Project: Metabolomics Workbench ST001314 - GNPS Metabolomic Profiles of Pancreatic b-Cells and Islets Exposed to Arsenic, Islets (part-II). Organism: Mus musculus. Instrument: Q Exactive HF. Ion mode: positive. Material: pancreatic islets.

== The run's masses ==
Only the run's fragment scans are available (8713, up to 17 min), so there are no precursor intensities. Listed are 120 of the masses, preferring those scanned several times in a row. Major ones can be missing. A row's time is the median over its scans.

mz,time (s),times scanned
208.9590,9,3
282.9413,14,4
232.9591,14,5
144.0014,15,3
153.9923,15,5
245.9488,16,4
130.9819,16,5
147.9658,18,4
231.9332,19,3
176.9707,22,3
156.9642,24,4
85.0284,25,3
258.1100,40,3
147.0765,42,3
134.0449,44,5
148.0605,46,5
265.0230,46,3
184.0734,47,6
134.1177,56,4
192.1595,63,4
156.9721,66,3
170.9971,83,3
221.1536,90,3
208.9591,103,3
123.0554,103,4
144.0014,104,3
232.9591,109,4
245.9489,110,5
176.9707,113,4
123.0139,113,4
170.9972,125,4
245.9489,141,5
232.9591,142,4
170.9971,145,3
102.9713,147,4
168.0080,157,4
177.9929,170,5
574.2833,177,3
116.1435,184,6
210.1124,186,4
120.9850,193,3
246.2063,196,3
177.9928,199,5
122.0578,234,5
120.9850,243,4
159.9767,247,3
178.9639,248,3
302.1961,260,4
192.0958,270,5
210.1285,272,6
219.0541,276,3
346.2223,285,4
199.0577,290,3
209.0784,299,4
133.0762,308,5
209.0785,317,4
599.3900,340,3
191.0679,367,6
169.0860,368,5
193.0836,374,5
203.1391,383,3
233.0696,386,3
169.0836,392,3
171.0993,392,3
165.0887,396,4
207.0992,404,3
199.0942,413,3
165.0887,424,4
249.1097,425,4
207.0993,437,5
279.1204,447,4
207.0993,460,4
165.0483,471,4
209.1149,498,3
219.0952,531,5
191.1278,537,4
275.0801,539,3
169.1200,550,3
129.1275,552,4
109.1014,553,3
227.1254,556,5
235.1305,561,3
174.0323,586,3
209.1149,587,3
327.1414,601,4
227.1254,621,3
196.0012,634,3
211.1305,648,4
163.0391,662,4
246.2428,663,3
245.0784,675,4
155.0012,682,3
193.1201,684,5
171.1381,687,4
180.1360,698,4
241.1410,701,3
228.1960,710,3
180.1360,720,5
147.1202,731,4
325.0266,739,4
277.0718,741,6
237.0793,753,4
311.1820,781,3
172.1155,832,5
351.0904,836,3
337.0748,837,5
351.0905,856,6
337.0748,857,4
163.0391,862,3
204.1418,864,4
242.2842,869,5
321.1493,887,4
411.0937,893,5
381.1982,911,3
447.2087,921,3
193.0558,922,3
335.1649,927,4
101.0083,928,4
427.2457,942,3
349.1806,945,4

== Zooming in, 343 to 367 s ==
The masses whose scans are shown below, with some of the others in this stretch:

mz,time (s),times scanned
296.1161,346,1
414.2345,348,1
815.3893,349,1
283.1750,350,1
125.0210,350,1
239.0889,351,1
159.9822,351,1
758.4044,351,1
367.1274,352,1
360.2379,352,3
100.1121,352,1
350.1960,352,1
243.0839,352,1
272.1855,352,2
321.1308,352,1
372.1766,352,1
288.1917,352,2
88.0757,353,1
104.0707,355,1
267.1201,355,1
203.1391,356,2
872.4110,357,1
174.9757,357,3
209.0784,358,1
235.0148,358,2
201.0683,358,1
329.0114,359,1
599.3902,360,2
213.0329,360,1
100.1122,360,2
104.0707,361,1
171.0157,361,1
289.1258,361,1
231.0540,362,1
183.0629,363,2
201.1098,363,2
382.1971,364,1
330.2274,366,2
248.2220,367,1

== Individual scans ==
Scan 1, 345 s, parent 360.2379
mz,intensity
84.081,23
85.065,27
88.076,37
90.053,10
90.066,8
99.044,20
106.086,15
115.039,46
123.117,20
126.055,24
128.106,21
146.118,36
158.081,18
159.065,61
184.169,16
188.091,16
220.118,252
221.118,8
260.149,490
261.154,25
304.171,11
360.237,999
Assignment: Assigned product ions: 260.149 C12H22NO5+, 220.118 C9H18NO5+, 159.065 C7H11O4+. Ion C18H34NO6+, likely [M+H]+ of C18H33NO6; structure open. Confidence 0.94. Likely class: Fatty Acyls.
Candidates for C18H33NO6 [M+H]+, with the chance of each: COC(=O)CCC(=O)OCCOCCN1C(C)(C)CC(O)CC1(C)C (in silico) (13%); COC(=O)CCC(=O)OC1CC(C)(C)N(OCC(C)(C)O)C(C)(C)C1 (7%); not listed (80%)

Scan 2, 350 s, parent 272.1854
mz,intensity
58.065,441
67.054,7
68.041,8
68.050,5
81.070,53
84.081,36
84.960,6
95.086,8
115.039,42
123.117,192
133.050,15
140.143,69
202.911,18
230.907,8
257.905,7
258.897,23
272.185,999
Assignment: Peaks explained: 123.117 C9H15+, 58.065 C3H8N+. Ion formula C14H26NO4+; adduct and structure open. Confidence 1.00. Likely class: Fatty Acyls.

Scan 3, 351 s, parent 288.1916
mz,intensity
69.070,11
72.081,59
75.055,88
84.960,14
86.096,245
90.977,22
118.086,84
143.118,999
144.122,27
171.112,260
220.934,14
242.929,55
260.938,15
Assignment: Fragment formulas: 171.112 C8H15N2O2+, 143.118 C7H15N2O+, 86.096 C5H12N+, 75.055 C2H7N2O+. Ion C13H26N3O4+, likely [M+H]+ of C13H25N3O4; structure open. Confidence 0.98.
Candidates for C13H25N3O4 [M+H]+, with the chance of each: Gly-Ile-Val, CCC(C)C(NC(=O)CN)C(=O)NC(C(=O)O)C(C)C (23%); Gly-Leu-Val, CC(C)CC(NC(=O)CN)C(=O)NC(C(=O)O)C(C)C (7%); not listed (70%)

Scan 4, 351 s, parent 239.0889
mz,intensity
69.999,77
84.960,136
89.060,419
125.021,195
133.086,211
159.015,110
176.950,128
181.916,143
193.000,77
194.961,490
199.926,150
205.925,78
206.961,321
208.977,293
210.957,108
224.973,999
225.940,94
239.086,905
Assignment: No annotation.

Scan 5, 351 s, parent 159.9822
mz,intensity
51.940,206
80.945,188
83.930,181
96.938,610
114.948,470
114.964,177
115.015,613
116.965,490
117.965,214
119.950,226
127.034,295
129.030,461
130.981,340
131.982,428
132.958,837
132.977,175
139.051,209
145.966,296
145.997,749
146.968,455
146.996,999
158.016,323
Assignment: Likely inorganic or metal-containing ion. Confidence 0.80.

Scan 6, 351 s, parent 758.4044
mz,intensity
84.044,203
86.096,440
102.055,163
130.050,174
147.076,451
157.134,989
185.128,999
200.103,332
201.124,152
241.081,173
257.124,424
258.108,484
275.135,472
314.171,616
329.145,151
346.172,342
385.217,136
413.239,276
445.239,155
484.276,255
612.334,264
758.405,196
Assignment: Fragment formulas: 314.171 C14H24N3O5+, 185.128 C9H17N2O2+, 157.134 C8H17N2O+. Ion C32H56N9O12+, likely [M+H]+ of C32H55N9O12; structure open. Confidence 0.97. Likely class: Polypeptides.
Candidates for C32H55N9O12 [M+H]+, with the chance of each: CC(C)CC(NC(=O)C(C)N)C(=O)NC(CCC(=O)O)C(=O)NC(C(=O)NC(C)C(=O)NC(CCC(N)=O)C(=O)NC(CCC(N)=O)C(=O)O)C(C)C (in silico) (7%); CCC(C)C(NC(=O)C(C)N)C(=O)NC(CCC(=O)O)C(=O)NC(C(=O)NC(C)C(=O)NC(CCC(N)=O)C(=O)NC(CCC(N)=O)C(=O)O)C(C)C (in silico) (3%); not listed (90%)

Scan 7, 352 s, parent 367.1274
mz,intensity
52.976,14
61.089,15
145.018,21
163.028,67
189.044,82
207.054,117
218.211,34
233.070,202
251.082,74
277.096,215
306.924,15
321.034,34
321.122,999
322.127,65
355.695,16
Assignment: Losses from the precursor: CH2O2 to 321.122. Ranked ion formulas (unconfirmed): C16H25NaO6P+ 0.32; C12H23N4O7S+ 0.10.

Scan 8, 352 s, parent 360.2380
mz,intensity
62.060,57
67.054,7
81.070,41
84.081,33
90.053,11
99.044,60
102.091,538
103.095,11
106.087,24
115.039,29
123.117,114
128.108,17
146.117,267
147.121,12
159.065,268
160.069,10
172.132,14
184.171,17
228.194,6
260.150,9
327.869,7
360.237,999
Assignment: Fragment formulas: 159.065 C7H11O4+, 146.117 C7H16NO2+, 102.091 C5H12NO+. Ion C18H34NO6+, likely [M+H]+ of C18H33NO6; structure open. Confidence 0.98.
Candidates for C18H33NO6 [M+H]+, with the chance of each: COC(=O)CCC(=O)OC1CC(C)(C)N(OCC(C)(C)O)C(C)(C)C1 (4%); CC(C)(O)CON1C(C)(C)CC(OC(=O)CCCC(=O)O)CC1(C)C (3%); CC1(C)CC(O)CC(C)(C)N1CCOCCOC(=O)CCCC(=O)O (in silico) (3%); not listed (90%)

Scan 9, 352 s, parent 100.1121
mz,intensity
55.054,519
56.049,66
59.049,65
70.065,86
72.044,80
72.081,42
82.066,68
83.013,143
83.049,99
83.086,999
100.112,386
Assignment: Fragment formulas: 83.086 C6H11+, 70.065 C4H8N+, 55.054 C4H7+. Ion formula C6H14N+; adduct and structure open. Confidence 1.00. Likely class: Organonitrogen compounds.

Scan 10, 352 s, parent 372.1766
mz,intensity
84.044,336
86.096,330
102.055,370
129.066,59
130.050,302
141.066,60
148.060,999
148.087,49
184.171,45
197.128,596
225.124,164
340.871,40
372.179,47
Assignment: Fragments: 197.128 C10H17N2O2+, 148.060 C5H10NO4+, 102.055 C4H8NO2+. Ion C16H26N3O7+, likely [M+H]+ of C16H25N3O7; structure open. Confidence 0.93. Likely class: Polypeptides.
Candidates, with the chance of each: CC(C)CC(NC(=O)C1CCC(=O)N1)C(=O)NC(CCC(=O)O)C(=O)O as [M+H]+ (in silico) (15%); Glu-Leu-Glu, CC(C)CC(NC(=O)C(N)CCC(=O)O)C(=O)NC(CCC(=O)O)C(=O)O as [M+H-H2O]+ (10%); not listed (75%)

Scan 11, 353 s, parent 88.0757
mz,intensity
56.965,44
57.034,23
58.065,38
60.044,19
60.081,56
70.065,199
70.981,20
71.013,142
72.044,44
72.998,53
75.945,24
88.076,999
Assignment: Ion C4H10NO+, likely [M+H]+ of C4H9NO; structure open. Confidence 0.99.
Candidates for C4H9NO [M+H]+, with the chance of each: Dimethylacetamide, CC(=O)N(C)C (31%); Isobutyramide, CC(C)C(N)=O (6%); not listed (63%)

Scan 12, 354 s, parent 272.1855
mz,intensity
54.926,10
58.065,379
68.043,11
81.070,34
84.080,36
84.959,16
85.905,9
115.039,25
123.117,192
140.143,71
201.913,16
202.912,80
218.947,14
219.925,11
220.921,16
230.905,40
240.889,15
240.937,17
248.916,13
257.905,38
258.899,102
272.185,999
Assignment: Fragment formulas: 140.143 C9H18N+, 123.117 C9H15+, 115.039 C5H7O3+, 84.080 C5H10N+, 81.070 C6H9+, 58.065 C3H8N+. Ion C14H26NO4+, likely [M+H]+ of C14H25NO4; structure open. Confidence 0.99.
Candidates for C14H25NO4 [M+H]+, with the chance of each: COC(=O)CCC(=O)OC1CC(C)(C)NC(C)(C)C1 (34%); CC1(C)CC(OC(=O)CCCC(=O)O)CC(C)(C)N1 (28%); CC(CC(=O)OC1CC(C)(C)NC(C)(C)C1)C(=O)O (4%); not listed (34%)

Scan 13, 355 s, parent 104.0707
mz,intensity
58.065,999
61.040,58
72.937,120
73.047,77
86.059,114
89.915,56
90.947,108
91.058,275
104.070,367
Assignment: Ion C4H10NO2+, likely [M+H]+ of C4H9NO2; structure open. Confidence 0.99. Likely class: Carboxylic acids and derivatives.
Candidates for C4H9NO2 [M+H]+, with the chance of each: 2-aminobutyric acid, CCC(N)C(=O)O (34%); Dimethylglycine, CN(C)CC(=O)O (6%); 2-hydroxy-N,N-dimethylacetamide, CN(C)C(=O)CO (4%); not listed (56%)

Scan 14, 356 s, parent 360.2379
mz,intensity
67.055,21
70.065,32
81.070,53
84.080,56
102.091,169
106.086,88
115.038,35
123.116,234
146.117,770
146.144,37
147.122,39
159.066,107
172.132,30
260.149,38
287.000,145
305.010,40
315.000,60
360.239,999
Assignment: Assigned product ions: 146.117 C7H16NO2+, 123.116 C9H15+, 102.091 C5H12NO+. Ion C18H34NO6+, likely [M+H]+ of C18H33NO6; structure open. Confidence 0.96.
Candidates for C18H33NO6 [M+H]+, with the chance of each: COC(=O)CCC(=O)OC1CC(C)(C)N(OCC(C)(C)O)C(C)(C)C1 (4%); CC(C)(O)CON1C(C)(C)CC(OC(=O)CCCC(=O)O)CC1(C)C (3%); CC1(C)CC(O)CC(C)(C)N1CCOCCOC(=O)CCCC(=O)O (in silico) (3%); not listed (90%)

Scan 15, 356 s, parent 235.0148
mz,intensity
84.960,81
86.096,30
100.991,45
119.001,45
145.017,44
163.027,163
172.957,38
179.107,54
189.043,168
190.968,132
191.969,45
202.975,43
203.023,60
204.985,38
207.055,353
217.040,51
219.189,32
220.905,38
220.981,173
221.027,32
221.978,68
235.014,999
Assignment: Ion formula probably C8H8N2NaO3S+. This ion alone may not settle the call.

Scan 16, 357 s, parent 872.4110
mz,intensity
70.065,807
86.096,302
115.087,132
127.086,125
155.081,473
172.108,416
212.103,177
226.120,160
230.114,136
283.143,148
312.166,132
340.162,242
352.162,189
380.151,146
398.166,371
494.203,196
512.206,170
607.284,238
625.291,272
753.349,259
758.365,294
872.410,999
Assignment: Unknown.

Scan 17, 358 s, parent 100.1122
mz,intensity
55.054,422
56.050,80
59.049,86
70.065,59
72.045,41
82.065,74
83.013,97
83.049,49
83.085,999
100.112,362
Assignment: Ion formula C6H14N+; adduct and structure open. Confidence 1.00. Likely class: Organonitrogen compounds.

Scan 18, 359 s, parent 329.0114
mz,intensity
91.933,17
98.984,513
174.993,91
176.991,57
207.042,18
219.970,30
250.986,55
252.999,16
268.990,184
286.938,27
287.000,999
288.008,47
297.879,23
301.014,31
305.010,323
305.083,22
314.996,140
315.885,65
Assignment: Losses from the precursor: C2H2O to 287.000, C2H4O2 to 268.990.

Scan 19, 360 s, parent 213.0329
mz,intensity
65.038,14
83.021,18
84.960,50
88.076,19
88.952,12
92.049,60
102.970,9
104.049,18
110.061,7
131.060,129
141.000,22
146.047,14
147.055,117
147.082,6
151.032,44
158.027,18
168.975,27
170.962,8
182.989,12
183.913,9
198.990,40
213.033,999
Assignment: Peaks explained: 151.032 C7H7N2S+, 147.055 C8H7N2O+, 141.000 C6H5O2S+, 131.060 C8H7N2+, 104.049 C7H6N+, 92.049 C6H6N+. Ion formula probably C8H9N2O3S+. Confidence 0.81.
Candidates for C8H8N2O3S [M+H]+, with the chance of each: 1-methylbenzimidazole-2-sulfonic acid, Cn1c(S(=O)(=O)O)nc2ccccc21 (10%); not listed (90%)

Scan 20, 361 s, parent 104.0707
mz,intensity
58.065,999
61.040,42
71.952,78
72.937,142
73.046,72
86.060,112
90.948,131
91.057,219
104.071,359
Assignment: Assigned ions: 86.060 C4H8NO+, 58.065 C3H8N+. Ion C4H10NO2+, likely [M+H]+ of C4H9NO2; structure open. Confidence 1.00. Likely class: Carboxylic acids and derivatives.
Candidates for C4H9NO2 [M+H]+, with the chance of each: 2-aminobutyric acid, CCC(N)C(=O)O (34%); Dimethylglycine, CN(C)CC(=O)O (6%); 2-hydroxy-N,N-dimethylacetamide, CN(C)C(=O)CO (4%); not listed (56%)

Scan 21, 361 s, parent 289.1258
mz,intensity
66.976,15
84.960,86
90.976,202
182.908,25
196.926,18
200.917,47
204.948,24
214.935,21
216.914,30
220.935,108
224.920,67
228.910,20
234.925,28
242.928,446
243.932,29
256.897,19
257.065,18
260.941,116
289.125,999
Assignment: Likely inorganic or metal-containing ion. Confidence 0.80.

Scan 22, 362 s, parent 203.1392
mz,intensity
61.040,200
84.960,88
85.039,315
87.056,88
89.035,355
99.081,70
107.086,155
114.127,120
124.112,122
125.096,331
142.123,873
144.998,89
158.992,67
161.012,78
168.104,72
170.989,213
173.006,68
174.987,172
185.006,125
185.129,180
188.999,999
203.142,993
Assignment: Losses from the precursor: H2O to 185.129.

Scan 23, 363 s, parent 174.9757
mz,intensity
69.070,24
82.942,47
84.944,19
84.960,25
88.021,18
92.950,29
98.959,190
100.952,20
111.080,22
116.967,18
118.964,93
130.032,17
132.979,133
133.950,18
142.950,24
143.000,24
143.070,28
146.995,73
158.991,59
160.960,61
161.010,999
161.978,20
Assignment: Likely inorganic or metal-containing ion. Confidence 0.80.

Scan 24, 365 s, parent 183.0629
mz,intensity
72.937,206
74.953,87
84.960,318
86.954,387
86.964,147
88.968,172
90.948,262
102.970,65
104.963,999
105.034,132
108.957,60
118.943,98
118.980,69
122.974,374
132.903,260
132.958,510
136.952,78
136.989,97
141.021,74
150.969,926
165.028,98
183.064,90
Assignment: Likely inorganic or metal-containing ion. Confidence 0.80.

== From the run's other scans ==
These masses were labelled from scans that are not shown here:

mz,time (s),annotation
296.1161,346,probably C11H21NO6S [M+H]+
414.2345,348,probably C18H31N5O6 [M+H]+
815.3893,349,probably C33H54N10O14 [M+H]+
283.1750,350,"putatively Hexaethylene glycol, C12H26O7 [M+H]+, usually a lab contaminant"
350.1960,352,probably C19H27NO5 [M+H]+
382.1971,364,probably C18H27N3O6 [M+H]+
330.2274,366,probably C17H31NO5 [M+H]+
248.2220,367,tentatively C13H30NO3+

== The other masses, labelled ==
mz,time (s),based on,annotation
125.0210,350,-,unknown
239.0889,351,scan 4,unknown
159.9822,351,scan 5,probably an inorganic or metal-containing ion
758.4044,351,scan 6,probably C32H55N9O12 [M+H]+
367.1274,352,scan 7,unknown
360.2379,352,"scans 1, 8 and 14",probably C18H33NO6 [M+H]+
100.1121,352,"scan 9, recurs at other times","C6H14N+ (perhaps background, or a peak's tail)"
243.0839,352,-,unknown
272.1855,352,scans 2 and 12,probably C14H25NO4 [M+H]+
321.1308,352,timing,"probably [M+K]+ of the molecule that gives 283.1750 (putatively Hexaethylene glycol), usually a lab contaminant"
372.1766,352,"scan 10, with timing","probably C16H25N3O7 [M+H]+, though it may just be [M+Na]+ of the molecule that gives 350.1960 (C19H27NO5)"
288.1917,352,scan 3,probably C13H25N3O4 [M+H]+
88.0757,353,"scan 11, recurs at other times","probably C4H9NO [M+H]+ (perhaps background, or a peak's tail)"
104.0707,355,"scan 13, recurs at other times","probably C4H9NO2 [M+H]+ (perhaps background, or a peak's tail)"
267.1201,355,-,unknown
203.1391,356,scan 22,unknown
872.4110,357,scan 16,unknown
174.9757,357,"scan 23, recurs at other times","probably an inorganic or metal-containing ion (perhaps background, or a peak's tail)"
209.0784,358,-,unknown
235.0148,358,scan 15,tentatively C8H8N2NaO3S+
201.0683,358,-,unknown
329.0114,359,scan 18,unknown
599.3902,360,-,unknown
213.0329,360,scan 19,tentatively C8H9N2O3S+
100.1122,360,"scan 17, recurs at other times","C6H14N+ (perhaps background, or a peak's tail)"
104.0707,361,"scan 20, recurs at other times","probably C4H9NO2 [M+H]+ (perhaps background, or a peak's tail)"
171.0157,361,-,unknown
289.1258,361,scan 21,probably an inorganic or metal-containing ion
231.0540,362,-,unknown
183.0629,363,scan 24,probably an inorganic or metal-containing ion
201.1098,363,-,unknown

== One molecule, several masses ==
- At 350 s, 2 masses probably come from one molecule, putatively Hexaethylene glycol (C12H26O7), usually a lab contaminant: 283.1750 [M+H]+ and 321.1308 [M+K]+.